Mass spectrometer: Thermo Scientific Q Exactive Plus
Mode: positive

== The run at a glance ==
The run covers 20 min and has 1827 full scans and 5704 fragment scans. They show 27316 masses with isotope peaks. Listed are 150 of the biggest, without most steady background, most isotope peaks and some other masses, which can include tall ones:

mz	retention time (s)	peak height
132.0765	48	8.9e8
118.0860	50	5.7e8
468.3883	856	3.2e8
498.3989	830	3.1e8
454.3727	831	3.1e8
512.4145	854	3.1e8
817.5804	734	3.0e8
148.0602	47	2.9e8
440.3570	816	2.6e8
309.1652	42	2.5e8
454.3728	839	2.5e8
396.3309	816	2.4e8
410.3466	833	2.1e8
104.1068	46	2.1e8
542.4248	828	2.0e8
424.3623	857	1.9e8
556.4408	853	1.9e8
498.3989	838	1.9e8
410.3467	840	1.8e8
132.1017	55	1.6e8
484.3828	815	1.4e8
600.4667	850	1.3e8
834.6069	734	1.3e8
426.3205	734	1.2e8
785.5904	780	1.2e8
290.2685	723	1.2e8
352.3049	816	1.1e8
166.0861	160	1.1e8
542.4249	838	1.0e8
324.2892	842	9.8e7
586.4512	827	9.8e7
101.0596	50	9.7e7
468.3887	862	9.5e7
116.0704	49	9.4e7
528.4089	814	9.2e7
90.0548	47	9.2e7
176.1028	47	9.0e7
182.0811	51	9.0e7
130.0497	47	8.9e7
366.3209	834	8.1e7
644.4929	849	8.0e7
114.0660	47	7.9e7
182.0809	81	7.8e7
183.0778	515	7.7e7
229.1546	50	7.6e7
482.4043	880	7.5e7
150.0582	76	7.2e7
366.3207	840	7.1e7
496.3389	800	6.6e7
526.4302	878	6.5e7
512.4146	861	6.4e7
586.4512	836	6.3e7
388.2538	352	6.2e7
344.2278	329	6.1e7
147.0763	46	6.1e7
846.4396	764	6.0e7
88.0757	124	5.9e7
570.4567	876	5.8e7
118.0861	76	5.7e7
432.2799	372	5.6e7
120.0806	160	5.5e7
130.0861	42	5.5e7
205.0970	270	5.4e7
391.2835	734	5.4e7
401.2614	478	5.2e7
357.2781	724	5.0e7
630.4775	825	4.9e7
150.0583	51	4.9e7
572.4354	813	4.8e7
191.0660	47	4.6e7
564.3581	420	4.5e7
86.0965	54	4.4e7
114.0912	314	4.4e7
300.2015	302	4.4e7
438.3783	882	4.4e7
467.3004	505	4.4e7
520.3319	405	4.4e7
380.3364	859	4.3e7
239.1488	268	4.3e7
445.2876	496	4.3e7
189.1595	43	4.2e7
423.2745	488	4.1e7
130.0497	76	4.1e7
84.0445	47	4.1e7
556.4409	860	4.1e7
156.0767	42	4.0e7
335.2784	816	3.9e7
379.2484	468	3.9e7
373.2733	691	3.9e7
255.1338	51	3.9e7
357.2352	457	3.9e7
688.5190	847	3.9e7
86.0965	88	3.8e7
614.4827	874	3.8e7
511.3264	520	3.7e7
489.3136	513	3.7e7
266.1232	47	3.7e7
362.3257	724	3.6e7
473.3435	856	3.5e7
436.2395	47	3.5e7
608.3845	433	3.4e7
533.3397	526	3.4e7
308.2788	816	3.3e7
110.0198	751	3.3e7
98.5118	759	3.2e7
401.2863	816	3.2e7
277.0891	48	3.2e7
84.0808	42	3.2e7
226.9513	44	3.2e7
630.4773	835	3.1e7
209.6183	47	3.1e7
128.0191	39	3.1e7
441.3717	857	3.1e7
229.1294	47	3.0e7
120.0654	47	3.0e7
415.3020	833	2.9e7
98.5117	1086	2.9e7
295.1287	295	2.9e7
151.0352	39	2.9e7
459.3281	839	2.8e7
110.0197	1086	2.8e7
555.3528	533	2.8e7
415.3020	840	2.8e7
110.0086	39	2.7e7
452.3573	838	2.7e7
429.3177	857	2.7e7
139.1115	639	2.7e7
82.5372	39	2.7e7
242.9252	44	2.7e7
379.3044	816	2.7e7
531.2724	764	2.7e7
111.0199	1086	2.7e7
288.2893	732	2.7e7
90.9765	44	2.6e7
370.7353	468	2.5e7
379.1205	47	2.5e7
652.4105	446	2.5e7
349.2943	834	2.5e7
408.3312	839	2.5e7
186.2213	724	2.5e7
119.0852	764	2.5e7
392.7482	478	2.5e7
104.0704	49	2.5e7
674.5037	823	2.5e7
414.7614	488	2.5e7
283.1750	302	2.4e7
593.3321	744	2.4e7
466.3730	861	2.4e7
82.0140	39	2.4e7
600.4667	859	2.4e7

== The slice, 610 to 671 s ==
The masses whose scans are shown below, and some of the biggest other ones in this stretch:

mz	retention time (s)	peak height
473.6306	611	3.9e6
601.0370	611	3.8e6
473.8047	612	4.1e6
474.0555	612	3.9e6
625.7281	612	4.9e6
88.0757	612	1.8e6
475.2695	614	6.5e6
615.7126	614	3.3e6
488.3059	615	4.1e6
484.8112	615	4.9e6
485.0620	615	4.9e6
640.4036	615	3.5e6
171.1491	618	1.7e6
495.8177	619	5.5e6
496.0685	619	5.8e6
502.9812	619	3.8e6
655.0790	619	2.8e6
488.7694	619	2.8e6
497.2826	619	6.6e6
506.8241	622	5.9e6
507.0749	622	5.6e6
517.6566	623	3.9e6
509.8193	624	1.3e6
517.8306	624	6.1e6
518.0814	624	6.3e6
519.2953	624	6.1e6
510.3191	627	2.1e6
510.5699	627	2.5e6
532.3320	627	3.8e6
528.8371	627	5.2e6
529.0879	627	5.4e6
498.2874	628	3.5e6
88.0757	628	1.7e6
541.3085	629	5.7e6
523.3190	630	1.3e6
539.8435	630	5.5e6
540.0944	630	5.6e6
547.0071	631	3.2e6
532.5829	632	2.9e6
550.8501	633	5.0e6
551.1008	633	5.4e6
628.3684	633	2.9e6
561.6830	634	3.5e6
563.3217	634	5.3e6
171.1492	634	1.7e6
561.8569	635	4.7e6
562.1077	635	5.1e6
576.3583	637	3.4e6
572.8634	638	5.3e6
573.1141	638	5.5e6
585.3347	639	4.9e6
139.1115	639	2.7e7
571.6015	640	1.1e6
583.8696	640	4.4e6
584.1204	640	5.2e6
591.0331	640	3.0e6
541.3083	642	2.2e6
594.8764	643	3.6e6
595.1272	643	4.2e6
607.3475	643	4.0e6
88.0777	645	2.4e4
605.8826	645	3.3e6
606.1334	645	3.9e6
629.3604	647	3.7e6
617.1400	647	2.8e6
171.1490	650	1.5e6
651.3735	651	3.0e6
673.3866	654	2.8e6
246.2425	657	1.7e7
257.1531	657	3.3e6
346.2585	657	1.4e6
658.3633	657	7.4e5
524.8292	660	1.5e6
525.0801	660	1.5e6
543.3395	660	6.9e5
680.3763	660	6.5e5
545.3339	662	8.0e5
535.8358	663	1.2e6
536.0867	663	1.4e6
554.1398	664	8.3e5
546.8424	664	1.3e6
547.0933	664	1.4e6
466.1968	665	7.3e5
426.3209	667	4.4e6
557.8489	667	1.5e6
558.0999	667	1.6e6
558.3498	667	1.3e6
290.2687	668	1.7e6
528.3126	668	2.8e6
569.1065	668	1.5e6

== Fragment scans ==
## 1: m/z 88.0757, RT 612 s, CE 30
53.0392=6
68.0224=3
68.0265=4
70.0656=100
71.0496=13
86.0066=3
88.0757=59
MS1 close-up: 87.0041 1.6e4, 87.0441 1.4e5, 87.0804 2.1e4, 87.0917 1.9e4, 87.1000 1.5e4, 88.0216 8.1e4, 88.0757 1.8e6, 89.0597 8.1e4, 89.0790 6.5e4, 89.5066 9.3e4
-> C4H10NO+; most likely C4H9NO as [M+H]+. No structure assigned.
Chance of each structure for C4H9NO [M+H]+: 3-iminobutan-2-ol, CC(=N)C(C)O, p=0.13; 4-iminobutan-2-ol, CC(O)CC=N, p=0.08; 4-iminobutan-1-ol, N=CCCCO, p=0.05; none of these, p=0.74
Peak formulas, by exact mass: 53.0392 C4H5+ (loss of H2O + NH3); 70.0656 C4H8N+ (loss of H2O); 71.0496 C4H7O+ (loss of NH3); 88.0757 C4H10NO+ precursor

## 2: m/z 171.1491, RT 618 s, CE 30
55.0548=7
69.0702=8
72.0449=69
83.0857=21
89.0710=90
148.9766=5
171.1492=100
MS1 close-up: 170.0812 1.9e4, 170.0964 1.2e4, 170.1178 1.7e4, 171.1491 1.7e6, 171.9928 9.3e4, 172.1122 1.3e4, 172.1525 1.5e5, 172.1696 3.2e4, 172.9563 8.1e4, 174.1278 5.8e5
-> C9H19N2O+; most likely C9H18N2O as [M+H]+. No structure assigned.
Chance of each structure for C9H18N2O [M+H]+: 3-Cyclohexyl-1,1-dimethylurea, CN(C)C(=O)NC1CCCCC1, p=0.28; none of these, p=0.72
Peak formulas, by exact mass: 55.0548 C4H7+; 69.0702 C5H9+; 72.0449 C3H6NO+ (loss of C6H13N); 83.0857 C6H11+ (loss of C3H8N2O); 89.0710 C3H9N2O+ (loss of C6H10); 171.1492 C9H19N2O+ precursor

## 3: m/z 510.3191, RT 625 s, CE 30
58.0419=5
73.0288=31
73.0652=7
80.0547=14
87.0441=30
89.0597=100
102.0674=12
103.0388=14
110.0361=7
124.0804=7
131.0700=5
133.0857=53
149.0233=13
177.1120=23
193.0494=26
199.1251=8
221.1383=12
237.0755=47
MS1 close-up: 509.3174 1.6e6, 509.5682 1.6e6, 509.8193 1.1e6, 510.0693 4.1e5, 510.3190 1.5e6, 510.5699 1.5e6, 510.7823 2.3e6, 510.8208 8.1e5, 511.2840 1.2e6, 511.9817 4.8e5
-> Candidate ion formulas, none certain: C24H49NO8P+ 0.73; C25H49ClNO7+ 0.19. If right, neutral C24H48NO8P, [M+H]+. If C24H49NO8P+: fragments: 237.0755 C12H13O5+, 221.1383 C10H21O5+, 193.0494 C10H9O4+, 177.1120 C8H17O4+, 149.0233 C8H5O3+, 131.0700 C6H11O3+, 103.0388 C4H7O3+, 89.0597 C4H9O2+, 87.0441 C4H7O2+, 73.0652 C4H9O+, 73.0288 C3H5O2+. The spectrum may be mixed.

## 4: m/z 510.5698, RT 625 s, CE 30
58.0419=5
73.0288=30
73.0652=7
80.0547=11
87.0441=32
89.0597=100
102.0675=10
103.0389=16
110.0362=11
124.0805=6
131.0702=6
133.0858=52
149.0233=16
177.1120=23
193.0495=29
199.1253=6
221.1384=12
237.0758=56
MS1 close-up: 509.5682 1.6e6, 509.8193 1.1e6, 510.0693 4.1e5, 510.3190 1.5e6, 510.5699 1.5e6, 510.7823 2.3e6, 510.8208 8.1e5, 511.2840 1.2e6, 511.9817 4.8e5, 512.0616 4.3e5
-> Low-mass fragments fit 131.0702 C6H11O3+, 103.0389 C4H7O3+, 89.0597 C4H9O2+, 87.0441 C4H7O2+, 73.0652 C4H9O+, 73.0288 C3H5O2+. The spectrum may be mixed.

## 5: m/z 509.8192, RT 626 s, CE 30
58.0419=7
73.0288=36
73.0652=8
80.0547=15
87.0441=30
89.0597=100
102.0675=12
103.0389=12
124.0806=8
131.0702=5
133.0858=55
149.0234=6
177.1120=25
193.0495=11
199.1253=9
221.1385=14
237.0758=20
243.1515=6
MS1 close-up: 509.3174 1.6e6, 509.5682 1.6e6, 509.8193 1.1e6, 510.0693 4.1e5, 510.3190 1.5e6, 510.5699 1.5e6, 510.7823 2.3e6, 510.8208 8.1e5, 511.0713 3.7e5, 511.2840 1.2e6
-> Low-mass fragments fit 131.0702 C6H11O3+, 103.0389 C4H7O3+, 89.0597 C4H9O2+, 87.0441 C4H7O2+, 73.0652 C4H9O+, 73.0288 C3H5O2+. The spectrum may be mixed.

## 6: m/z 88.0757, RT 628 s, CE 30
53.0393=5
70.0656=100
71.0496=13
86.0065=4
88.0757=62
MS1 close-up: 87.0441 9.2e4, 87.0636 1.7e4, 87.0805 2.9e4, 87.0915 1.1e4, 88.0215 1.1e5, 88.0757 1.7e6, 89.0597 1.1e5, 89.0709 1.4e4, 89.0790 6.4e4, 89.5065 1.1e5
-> C4H10NO+; most likely C4H9NO as [M+H]+. No structure assigned.
Chance of each structure for C4H9NO [M+H]+: 3-iminobutan-2-ol, CC(=N)C(C)O, p=0.13; 4-iminobutan-2-ol, CC(O)CC=N, p=0.08; 4-iminobutan-1-ol, N=CCCCO, p=0.05; none of these, p=0.74
Peak formulas, by exact mass: 53.0393 C4H5+ (loss of H2O + NH3); 70.0656 C4H8N+ (loss of H2O); 71.0496 C4H7O+ (loss of NH3); 88.0757 C4H10NO+ precursor

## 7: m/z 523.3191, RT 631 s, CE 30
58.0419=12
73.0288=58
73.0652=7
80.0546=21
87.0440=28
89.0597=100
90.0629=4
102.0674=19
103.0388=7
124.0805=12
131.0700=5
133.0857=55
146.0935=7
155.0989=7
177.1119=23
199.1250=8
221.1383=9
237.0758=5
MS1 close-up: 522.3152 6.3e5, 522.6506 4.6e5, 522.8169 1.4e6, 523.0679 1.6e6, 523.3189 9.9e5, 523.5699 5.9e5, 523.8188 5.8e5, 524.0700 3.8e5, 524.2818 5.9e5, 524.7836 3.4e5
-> Low-mass fragments fit 103.0388 C4H7O3+, 89.0597 C4H9O2+, 87.0440 C4H7O2+, 73.0652 C4H9O+, 73.0288 C3H5O2+. Candidate ion formulas, none certain: C29H48O6P+ 0.09. The spectrum may be mixed.

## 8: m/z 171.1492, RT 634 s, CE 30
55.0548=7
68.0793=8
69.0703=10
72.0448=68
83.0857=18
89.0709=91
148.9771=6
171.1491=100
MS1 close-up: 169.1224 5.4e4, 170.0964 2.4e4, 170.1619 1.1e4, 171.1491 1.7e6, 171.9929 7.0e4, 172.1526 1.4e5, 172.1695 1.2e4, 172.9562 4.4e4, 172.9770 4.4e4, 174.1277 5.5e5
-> C9H19N2O+; most likely C9H18N2O as [M+H]+. No structure assigned.
Chance of each structure for C9H18N2O [M+H]+: 3-Cyclohexyl-1,1-dimethylurea, CN(C)C(=O)NC1CCCCC1, p=0.28; none of these, p=0.72
Peak formulas, by exact mass: 55.0548 C4H7+; 69.0703 C5H9+; 72.0448 C3H6NO+ (loss of C6H13N); 83.0857 C6H11+ (loss of C3H8N2O); 89.0709 C3H9N2O+ (loss of C6H10); 171.1491 C9H19N2O+ precursor

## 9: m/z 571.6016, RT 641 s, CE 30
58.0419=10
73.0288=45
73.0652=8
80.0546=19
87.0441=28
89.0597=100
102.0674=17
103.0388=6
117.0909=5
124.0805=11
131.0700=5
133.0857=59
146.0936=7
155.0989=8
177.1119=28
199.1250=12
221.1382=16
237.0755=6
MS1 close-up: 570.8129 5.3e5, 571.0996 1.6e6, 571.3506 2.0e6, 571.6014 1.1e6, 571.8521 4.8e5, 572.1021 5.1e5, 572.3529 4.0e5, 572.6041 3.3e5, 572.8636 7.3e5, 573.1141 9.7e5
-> Low-mass fragments fit 103.0388 C4H7O3+, 89.0597 C4H9O2+, 87.0441 C4H7O2+, 73.0652 C4H9O+, 73.0288 C3H5O2+. The spectrum may be mixed.

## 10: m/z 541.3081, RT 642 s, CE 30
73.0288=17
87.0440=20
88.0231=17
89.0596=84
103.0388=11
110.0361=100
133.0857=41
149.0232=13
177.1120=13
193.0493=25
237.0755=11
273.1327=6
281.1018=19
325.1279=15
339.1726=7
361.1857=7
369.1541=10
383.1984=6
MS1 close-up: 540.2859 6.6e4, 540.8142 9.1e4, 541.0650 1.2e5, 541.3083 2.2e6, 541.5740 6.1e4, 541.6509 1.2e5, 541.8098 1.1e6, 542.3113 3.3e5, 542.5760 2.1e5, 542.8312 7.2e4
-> Formula only (level 4): C23H40N8O7, [M+H]+.
Peak formulas, by exact mass: 73.0288 C3H5O2+; 87.0440 C4H7O2+; 89.0596 C4H9O2+; 103.0388 C4H7O3+; 110.0361 C6H6O2+•; 149.0232 C8H5O3+; 177.1120 C8H17O4+; 193.0493 C10H9O4+; 237.0755 C12H13O5+; 273.1327 C13H21O6+; 281.1018 C14H17O6+; 325.1279 C16H21O7+; 339.1726 C9H23N8O6+; 383.1984 C11H27N8O7+

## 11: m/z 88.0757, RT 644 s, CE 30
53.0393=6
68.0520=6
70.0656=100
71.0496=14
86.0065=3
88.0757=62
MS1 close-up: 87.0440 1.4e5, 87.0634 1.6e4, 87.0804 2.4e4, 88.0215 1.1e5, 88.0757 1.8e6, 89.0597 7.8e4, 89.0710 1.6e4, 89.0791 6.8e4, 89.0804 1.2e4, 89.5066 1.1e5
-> C4H10NO+; most likely C4H9NO as [M+H]+. No structure assigned.
Chance of each structure for C4H9NO [M+H]+: 3-iminobutan-2-ol, CC(=N)C(C)O, p=0.13; 4-iminobutan-2-ol, CC(O)CC=N, p=0.08; 4-iminobutan-1-ol, N=CCCCO, p=0.05; none of these, p=0.74
Peak formulas, by exact mass: 53.0393 C4H5+ (loss of H2O + NH3); 70.0656 C4H8N+ (loss of H2O); 71.0496 C4H7O+ (loss of NH3); 88.0757 C4H10NO+ precursor

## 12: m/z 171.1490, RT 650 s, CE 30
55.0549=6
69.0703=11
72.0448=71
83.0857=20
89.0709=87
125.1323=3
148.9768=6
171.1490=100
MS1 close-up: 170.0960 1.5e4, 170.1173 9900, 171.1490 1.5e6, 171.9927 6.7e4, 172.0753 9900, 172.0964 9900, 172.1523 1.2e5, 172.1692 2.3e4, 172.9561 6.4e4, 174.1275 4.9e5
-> C9H19N2O+; most likely C9H18N2O as [M+H]+. No structure assigned.
Chance of each structure for C9H18N2O [M+H]+: 3-Cyclohexyl-1,1-dimethylurea, CN(C)C(=O)NC1CCCCC1, p=0.28; none of these, p=0.72
Peak formulas, by exact mass: 55.0549 C4H7+; 69.0703 C5H9+; 72.0448 C3H6NO+ (loss of C6H13N); 83.0857 C6H11+ (loss of C3H8N2O); 89.0709 C3H9N2O+ (loss of C6H10); 171.1490 C9H19N2O+ precursor

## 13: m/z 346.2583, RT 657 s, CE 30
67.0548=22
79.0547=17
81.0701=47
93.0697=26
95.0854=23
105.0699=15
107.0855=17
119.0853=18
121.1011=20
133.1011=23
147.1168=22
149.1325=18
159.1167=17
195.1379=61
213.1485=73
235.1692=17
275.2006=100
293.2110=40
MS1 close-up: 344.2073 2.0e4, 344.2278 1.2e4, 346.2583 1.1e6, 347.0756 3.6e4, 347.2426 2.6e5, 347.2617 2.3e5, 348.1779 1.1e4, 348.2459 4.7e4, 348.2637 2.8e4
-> C18H36NO5+; most likely C18H32O5 as [M+NH4]+. No structure assigned. Likely class: Fatty Acyls.
Peak formulas, by exact mass: 67.0548 C5H7+; 79.0547 C6H7+; 81.0701 C6H9+; 93.0697 C7H9+; 95.0854 C7H11+; 105.0699 C8H9+; 107.0855 C8H11+; 119.0853 C9H11+; 121.1011 C9H13+; 147.1168 C11H15+; 149.1325 C11H17+; 159.1167 C12H15+; 213.1485 C12H21O3+; 235.1692 C15H23O2+; 275.2006 C18H27O2+; 293.2110 C18H29O3+ (loss of 2 H2O + NH3)

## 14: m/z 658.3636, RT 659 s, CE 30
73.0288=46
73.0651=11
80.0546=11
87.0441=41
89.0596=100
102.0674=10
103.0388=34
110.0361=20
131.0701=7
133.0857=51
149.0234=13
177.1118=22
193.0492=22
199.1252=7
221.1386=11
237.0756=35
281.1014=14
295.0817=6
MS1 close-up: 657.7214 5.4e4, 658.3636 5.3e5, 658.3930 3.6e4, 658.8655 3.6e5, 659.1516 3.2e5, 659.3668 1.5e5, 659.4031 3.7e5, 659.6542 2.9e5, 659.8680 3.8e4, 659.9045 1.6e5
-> Low-mass fragments fit 131.0701 C6H11O3+, 103.0388 C4H7O3+, 89.0596 C4H9O2+, 87.0441 C4H7O2+, 73.0651 C4H9O+, 73.0288 C3H5O2+. The spectrum may be mixed.

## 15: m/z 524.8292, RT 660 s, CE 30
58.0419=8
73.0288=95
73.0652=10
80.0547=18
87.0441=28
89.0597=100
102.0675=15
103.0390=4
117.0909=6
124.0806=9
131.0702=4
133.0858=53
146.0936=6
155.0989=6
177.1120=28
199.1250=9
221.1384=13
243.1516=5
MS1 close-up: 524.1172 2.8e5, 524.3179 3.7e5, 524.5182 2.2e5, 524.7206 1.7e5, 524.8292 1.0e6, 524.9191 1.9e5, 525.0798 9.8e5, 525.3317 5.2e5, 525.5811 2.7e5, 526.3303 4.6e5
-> Low-mass fragments fit 117.0909 C6H13O2+, 89.0597 C4H9O2+, 87.0441 C4H7O2+, 73.0652 C4H9O+, 73.0288 C3H5O2+. The spectrum may be mixed.

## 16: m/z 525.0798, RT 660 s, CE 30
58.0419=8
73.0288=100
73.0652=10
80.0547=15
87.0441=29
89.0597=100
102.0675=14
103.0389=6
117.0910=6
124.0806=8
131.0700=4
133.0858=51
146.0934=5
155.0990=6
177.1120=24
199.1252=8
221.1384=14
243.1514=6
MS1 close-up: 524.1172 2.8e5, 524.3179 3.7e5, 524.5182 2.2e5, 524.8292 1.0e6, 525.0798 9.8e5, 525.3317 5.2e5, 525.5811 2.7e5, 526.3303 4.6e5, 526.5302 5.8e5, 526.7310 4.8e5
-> Low-mass fragments fit 117.0910 C6H13O2+, 103.0389 C4H7O3+, 89.0597 C4H9O2+, 87.0441 C4H7O2+, 73.0652 C4H9O+, 73.0288 C3H5O2+. The spectrum may be mixed.

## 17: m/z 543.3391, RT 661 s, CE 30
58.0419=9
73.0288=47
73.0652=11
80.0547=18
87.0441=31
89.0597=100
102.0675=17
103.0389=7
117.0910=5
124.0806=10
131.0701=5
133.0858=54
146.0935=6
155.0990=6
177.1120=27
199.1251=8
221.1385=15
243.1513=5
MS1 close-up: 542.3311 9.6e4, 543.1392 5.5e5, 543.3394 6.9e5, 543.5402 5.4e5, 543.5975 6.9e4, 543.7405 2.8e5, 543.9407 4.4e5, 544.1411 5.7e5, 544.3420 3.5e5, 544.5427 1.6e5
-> Low-mass fragments fit 117.0910 C6H13O2+, 103.0389 C4H7O3+, 89.0597 C4H9O2+, 87.0441 C4H7O2+, 73.0652 C4H9O+, 73.0288 C3H5O2+. The spectrum may be mixed.

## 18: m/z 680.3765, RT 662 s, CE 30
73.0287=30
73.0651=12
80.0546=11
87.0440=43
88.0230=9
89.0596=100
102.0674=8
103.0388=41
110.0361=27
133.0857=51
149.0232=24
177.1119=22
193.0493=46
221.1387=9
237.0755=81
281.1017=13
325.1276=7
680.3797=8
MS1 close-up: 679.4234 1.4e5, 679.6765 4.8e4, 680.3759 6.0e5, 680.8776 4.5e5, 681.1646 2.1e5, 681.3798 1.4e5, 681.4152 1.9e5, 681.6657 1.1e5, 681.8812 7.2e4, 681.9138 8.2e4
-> Low-mass fragments fit 103.0388 C4H7O3+, 89.0596 C4H9O2+, 87.0440 C4H7O2+, 73.0651 C4H9O+, 73.0287 C3H5O2+. Candidate ion formulas, none certain: C32H59NO12P+ 0.47; C37H55NNaO9+ 0.08.

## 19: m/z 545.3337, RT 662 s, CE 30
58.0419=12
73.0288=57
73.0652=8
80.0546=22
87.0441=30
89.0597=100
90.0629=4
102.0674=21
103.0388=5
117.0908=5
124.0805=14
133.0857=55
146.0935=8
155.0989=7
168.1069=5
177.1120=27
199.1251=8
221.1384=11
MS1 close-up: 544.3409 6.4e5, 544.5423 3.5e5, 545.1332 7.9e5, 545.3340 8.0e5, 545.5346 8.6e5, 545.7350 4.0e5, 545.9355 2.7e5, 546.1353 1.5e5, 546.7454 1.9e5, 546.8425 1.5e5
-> Low-mass fragments fit 117.0908 C6H13O2+, 89.0597 C4H9O2+, 87.0441 C4H7O2+, 73.0652 C4H9O+, 73.0288 C3H5O2+. Candidate ion formulas, none certain: C27H50N2O7P+ 0.19. The spectrum may be mixed.

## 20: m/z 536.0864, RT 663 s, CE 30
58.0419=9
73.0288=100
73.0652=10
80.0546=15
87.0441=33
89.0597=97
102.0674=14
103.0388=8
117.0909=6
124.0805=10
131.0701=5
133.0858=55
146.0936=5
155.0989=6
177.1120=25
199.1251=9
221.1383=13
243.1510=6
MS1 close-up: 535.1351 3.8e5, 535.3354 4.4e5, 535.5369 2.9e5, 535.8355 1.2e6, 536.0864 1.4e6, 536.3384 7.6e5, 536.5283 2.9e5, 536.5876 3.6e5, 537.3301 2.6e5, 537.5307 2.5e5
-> Low-mass fragments fit 117.0909 C6H13O2+, 103.0388 C4H7O3+, 89.0597 C4H9O2+, 87.0441 C4H7O2+, 73.0652 C4H9O+, 73.0288 C3H5O2+. The spectrum may be mixed.

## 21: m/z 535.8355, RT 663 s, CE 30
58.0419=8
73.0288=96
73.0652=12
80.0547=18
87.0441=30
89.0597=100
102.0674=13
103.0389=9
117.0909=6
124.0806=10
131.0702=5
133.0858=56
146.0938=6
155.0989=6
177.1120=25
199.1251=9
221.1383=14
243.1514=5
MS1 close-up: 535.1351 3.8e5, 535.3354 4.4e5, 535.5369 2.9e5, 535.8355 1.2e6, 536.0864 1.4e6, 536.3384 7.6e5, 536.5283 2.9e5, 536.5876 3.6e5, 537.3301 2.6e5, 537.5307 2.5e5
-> Low-mass fragments fit 131.0702 C6H11O3+, 117.0909 C6H13O2+, 103.0389 C4H7O3+, 89.0597 C4H9O2+, 87.0441 C4H7O2+, 73.0652 C4H9O+, 73.0288 C3H5O2+. The spectrum may be mixed.

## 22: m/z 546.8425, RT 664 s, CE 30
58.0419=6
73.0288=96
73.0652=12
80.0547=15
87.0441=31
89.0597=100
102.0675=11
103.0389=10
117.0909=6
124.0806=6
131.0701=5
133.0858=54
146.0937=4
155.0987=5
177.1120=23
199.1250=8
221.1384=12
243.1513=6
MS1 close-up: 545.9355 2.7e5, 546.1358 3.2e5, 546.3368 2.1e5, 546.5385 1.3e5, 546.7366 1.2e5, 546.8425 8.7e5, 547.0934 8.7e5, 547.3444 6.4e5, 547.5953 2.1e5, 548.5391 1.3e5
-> Low-mass fragments fit 131.0701 C6H11O3+, 117.0909 C6H13O2+, 103.0389 C4H7O3+, 89.0597 C4H9O2+, 87.0441 C4H7O2+, 73.0652 C4H9O+, 73.0288 C3H5O2+. The spectrum may be mixed.

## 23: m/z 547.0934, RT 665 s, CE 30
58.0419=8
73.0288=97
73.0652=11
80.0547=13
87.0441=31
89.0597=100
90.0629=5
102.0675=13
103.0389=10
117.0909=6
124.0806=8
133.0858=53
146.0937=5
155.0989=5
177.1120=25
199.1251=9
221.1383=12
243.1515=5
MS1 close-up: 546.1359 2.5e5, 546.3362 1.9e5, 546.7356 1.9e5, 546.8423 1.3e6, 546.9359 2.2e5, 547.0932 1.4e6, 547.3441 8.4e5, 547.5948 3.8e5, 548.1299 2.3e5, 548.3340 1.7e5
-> Low-mass fragments fit 117.0909 C6H13O2+, 103.0389 C4H7O3+, 89.0597 C4H9O2+, 87.0441 C4H7O2+, 73.0652 C4H9O+, 73.0288 C3H5O2+. The spectrum may be mixed.

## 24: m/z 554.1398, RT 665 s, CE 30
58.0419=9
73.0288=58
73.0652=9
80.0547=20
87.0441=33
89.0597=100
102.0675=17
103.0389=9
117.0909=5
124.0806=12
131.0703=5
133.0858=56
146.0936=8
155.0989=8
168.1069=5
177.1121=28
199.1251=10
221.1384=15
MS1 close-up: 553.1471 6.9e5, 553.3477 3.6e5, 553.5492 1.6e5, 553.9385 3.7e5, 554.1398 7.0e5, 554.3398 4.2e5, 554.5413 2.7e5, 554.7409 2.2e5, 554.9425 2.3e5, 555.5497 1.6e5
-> Low-mass fragments fit 131.0703 C6H11O3+, 117.0909 C6H13O2+, 103.0389 C4H7O3+, 89.0597 C4H9O2+, 87.0441 C4H7O2+, 73.0652 C4H9O+, 73.0288 C3H5O2+. The spectrum may be mixed.

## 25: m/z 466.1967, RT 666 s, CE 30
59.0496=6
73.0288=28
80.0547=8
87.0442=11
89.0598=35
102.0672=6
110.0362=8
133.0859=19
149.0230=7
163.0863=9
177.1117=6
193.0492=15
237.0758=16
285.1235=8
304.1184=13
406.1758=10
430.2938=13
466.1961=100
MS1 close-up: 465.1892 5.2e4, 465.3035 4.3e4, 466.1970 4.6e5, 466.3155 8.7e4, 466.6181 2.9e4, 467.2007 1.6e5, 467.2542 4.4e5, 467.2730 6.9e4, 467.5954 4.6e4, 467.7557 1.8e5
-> Best ion formula, uncertain: C25H28N3O6+. The call may need more than this one scan.
Chance of each structure for C25H27N3O6 [M+H]+: Uroerythrin, C=CC1=C(C)C(=O)N=C1C=c1[nH]c(=Cc2[nH]c(O)c(C)c2CCC(=O)O)c(CCC(=O)O)c1C, p=0.16; C=CC1=C(C)C(=Cc2[nH]c(C=C3NC(=O)C(C)=C3CCC(=O)O)c(CCC(=O)O)c2C)NC1=O, p=0.15; none of these, p=0.69
Peak formulas, by exact mass: 59.0496 C3H7O+; 73.0288 C3H5O2+; 87.0442 C4H7O2+; 110.0362 C6H6O2+•; 149.0230 C8H5O3+; 163.0863 C9H11N2O+; 193.0492 C10H9O4+; 237.0758 C12H13O5+; 285.1235 C16H17N2O3+; 304.1184 C16H18NO5+; 406.1758 C23H24N3O4+ (loss of C2H4O2); 466.1961 C25H28N3O6+ precursor

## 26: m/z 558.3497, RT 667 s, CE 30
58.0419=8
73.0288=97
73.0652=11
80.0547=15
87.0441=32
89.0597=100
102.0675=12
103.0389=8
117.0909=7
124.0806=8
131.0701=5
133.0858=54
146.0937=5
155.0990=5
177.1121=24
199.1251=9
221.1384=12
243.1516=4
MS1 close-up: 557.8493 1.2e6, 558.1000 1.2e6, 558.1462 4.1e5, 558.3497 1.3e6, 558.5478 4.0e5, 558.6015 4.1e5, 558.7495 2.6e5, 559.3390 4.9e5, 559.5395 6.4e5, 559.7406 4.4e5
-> Low-mass fragments fit 131.0701 C6H11O3+, 117.0909 C6H13O2+, 103.0389 C4H7O3+, 89.0597 C4H9O2+, 87.0441 C4H7O2+, 73.0652 C4H9O+, 73.0288 C3H5O2+. The spectrum may be mixed.

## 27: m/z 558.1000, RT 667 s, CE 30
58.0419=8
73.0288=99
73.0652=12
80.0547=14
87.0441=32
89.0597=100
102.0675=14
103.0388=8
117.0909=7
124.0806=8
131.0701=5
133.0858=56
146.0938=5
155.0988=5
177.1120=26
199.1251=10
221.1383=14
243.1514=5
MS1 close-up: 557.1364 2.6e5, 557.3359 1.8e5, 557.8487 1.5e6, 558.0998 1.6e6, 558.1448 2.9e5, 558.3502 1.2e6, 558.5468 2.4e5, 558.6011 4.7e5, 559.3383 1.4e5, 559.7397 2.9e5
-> Low-mass fragments fit 131.0701 C6H11O3+, 117.0909 C6H13O2+, 103.0388 C4H7O3+, 89.0597 C4H9O2+, 87.0441 C4H7O2+, 73.0652 C4H9O+, 73.0288 C3H5O2+. Candidate ion formulas, none certain: C22H25NO14P+ 0.21. The spectrum may be mixed.

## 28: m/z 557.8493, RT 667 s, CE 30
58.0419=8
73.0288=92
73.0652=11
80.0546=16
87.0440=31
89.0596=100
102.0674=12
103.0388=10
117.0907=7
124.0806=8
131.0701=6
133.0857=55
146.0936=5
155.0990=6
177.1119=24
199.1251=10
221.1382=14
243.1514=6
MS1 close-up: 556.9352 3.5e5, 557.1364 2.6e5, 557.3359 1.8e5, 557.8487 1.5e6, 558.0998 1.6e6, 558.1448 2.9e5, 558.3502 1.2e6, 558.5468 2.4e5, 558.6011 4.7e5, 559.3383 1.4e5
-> Low-mass fragments fit 131.0701 C6H11O3+, 117.0907 C6H13O2+, 103.0388 C4H7O3+, 89.0596 C4H9O2+, 87.0440 C4H7O2+, 73.0652 C4H9O+, 73.0288 C3H5O2+. The spectrum may be mixed.

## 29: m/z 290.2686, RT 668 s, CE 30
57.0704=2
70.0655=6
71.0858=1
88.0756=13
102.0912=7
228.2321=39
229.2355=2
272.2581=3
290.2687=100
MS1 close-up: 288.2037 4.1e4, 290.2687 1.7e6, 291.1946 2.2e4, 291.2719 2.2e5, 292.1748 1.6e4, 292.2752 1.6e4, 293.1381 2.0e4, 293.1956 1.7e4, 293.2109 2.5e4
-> Likely 2-[decyl-[2-(2-hydroxyethoxy)ethyl]amino]ethanol, CCCCCCCCCCN(CCO)CCOCCO or a close isomer (C16H35NO3, [M+H]+).
Peak formulas, by exact mass: 57.0704 C4H9+; 70.0655 C4H8N+; 88.0756 C4H10NO+; 102.0912 C5H12NO+; 228.2321 C14H30NO+ (loss of C2H6O2); 272.2581 C16H34NO2+ (loss of H2O); 290.2687 C16H36NO3+ precursor

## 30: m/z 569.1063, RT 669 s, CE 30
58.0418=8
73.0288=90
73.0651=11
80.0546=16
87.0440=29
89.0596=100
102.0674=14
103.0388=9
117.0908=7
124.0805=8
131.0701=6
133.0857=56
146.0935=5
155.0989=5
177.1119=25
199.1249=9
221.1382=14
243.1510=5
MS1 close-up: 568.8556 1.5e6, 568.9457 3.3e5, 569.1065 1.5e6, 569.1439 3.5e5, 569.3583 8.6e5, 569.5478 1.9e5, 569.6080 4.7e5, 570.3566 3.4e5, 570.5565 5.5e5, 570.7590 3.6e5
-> Low-mass fragments fit 131.0701 C6H11O3+, 117.0908 C6H13O2+, 103.0388 C4H7O3+, 89.0596 C4H9O2+, 87.0440 C4H7O2+, 73.0651 C4H9O+, 73.0288 C3H5O2+. Candidate ion formulas, none certain: C24H26O14P+ 0.08. The spectrum may be mixed.

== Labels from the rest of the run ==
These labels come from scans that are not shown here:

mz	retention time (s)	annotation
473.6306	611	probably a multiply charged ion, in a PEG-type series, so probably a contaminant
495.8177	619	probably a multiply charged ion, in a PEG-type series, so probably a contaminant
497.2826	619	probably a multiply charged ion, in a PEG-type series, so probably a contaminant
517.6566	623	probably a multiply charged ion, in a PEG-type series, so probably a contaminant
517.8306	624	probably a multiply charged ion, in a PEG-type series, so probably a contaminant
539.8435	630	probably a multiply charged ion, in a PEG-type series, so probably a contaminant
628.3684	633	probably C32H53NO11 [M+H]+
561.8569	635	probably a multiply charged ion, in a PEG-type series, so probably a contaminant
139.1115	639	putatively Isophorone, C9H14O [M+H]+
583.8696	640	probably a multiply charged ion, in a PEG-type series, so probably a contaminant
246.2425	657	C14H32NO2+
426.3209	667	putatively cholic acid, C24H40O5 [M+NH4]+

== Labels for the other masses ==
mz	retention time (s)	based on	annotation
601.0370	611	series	likely an ethoxylated polymer, in a series 44.026 Da apart in neutral mass
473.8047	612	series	likely an ethoxylated polymer, in a series 44.026 Da apart in neutral mass
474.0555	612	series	likely an ethoxylated polymer, in a series 44.026 Da apart in neutral mass
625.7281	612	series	likely an ethoxylated polymer, in a series 44.026 Da apart in neutral mass
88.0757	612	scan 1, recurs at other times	probably C4H9NO [M+H]+ (perhaps background, or a peak's tail)
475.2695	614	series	likely an ethoxylated polymer, in a series 44.026 Da apart in neutral mass
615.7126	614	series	likely an ethoxylated polymer, in a series 44.026 Da apart in neutral mass
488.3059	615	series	likely an ethoxylated polymer, in a series 44.026 Da apart in neutral mass
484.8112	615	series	likely an ethoxylated polymer, in a series 44.026 Da apart in neutral mass
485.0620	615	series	likely an ethoxylated polymer, in a series 44.026 Da apart in neutral mass
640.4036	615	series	likely an ethoxylated polymer, in a series 44.026 Da apart in neutral mass
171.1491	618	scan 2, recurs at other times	probably C9H18N2O [M+H]+ (perhaps background, or a peak's tail)
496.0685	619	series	likely an ethoxylated polymer, in a series 44.026 Da apart in neutral mass
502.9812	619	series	likely an ethoxylated polymer, in a series 44.026 Da apart in neutral mass
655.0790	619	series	likely an ethoxylated polymer, in a series 44.026 Da apart in neutral mass
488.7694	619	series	likely an ethoxylated polymer, in a series 44.026 Da apart in neutral mass
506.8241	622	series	likely an ethoxylated polymer, in a series 44.026 Da apart in neutral mass
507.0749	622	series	likely an ethoxylated polymer, in a series 44.026 Da apart in neutral mass
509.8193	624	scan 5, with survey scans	probably an isotope peak of 509.3175
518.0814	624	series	likely an ethoxylated polymer, in a series 44.026 Da apart in neutral mass
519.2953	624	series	likely an ethoxylated polymer, in a series 44.026 Da apart in neutral mass
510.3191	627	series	likely an ethoxylated polymer, in a series 44.026 Da apart in neutral mass
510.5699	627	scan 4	unknown
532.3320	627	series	likely an ethoxylated polymer, in a series 44.026 Da apart in neutral mass
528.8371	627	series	likely an ethoxylated polymer, in a series 44.026 Da apart in neutral mass
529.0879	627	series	likely an ethoxylated polymer, in a series 44.026 Da apart in neutral mass
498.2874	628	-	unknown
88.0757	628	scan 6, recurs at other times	probably C4H9NO [M+H]+ (perhaps background, or a peak's tail)
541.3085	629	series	likely an ethoxylated polymer, in a series 44.026 Da apart in neutral mass
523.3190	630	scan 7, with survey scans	probably an isotope peak of 522.8170
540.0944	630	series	likely an ethoxylated polymer, in a series 44.026 Da apart in neutral mass
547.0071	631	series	likely an ethoxylated polymer, in a series 44.026 Da apart in neutral mass
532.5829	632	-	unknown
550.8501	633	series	likely an ethoxylated polymer, in a series 44.026 Da apart in neutral mass
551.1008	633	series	likely an ethoxylated polymer, in a series 44.026 Da apart in neutral mass
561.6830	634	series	likely an ethoxylated polymer, in a series 44.026 Da apart in neutral mass
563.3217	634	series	likely an ethoxylated polymer, in a series 44.026 Da apart in neutral mass
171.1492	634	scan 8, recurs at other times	probably C9H18N2O [M+H]+ (perhaps background, or a peak's tail)
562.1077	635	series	likely an ethoxylated polymer, in a series 44.026 Da apart in neutral mass
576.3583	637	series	likely an ethoxylated polymer, in a series 44.026 Da apart in neutral mass
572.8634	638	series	likely an ethoxylated polymer, in a series 44.026 Da apart in neutral mass
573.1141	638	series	likely an ethoxylated polymer, in a series 44.026 Da apart in neutral mass
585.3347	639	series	likely an ethoxylated polymer, in a series 44.026 Da apart in neutral mass
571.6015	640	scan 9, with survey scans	probably an isotope peak of 571.1000
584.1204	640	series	likely an ethoxylated polymer, in a series 44.026 Da apart in neutral mass
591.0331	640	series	likely an ethoxylated polymer, in a series 44.026 Da apart in neutral mass
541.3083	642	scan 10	probably C23H40N8O7 [M+H]+
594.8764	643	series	likely an ethoxylated polymer, in a series 44.026 Da apart in neutral mass
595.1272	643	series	likely an ethoxylated polymer, in a series 44.026 Da apart in neutral mass
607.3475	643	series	likely an ethoxylated polymer, in a series 44.026 Da apart in neutral mass
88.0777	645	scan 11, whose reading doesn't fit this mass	unknown
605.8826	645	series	likely an ethoxylated polymer, in a series 44.026 Da apart in neutral mass
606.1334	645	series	likely an ethoxylated polymer, in a series 44.026 Da apart in neutral mass
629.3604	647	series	likely an ethoxylated polymer, in a series 44.026 Da apart in neutral mass
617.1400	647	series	likely an ethoxylated polymer, in a series 44.026 Da apart in neutral mass
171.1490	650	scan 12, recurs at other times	probably C9H18N2O [M+H]+ (perhaps background, or a peak's tail)
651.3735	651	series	likely an ethoxylated polymer, in a series 44.026 Da apart in neutral mass
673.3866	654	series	likely an ethoxylated polymer, in a series 44.026 Da apart in neutral mass
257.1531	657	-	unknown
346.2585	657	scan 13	probably C18H32O5 [M+NH4]+
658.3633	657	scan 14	unknown
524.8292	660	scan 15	unknown
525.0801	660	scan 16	unknown
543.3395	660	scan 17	unknown
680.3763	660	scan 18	unknown
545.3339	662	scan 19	unknown
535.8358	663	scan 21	unknown
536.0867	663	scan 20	unknown
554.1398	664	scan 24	unknown
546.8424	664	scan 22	unknown
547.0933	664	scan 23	unknown
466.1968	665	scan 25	tentatively C25H28N3O6+
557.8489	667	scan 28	unknown
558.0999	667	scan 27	unknown
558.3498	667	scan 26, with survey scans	probably an isotope peak of 557.8489
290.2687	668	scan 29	likely 2-[decyl-[2-(2-hydroxyethoxy)ethyl]amino]ethanol or an isomer, C16H35NO3 [M+H]+, usually a lab contaminant
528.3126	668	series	likely an ethoxylated polymer, in a series 44.026 Da apart in neutral mass
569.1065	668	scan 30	unknown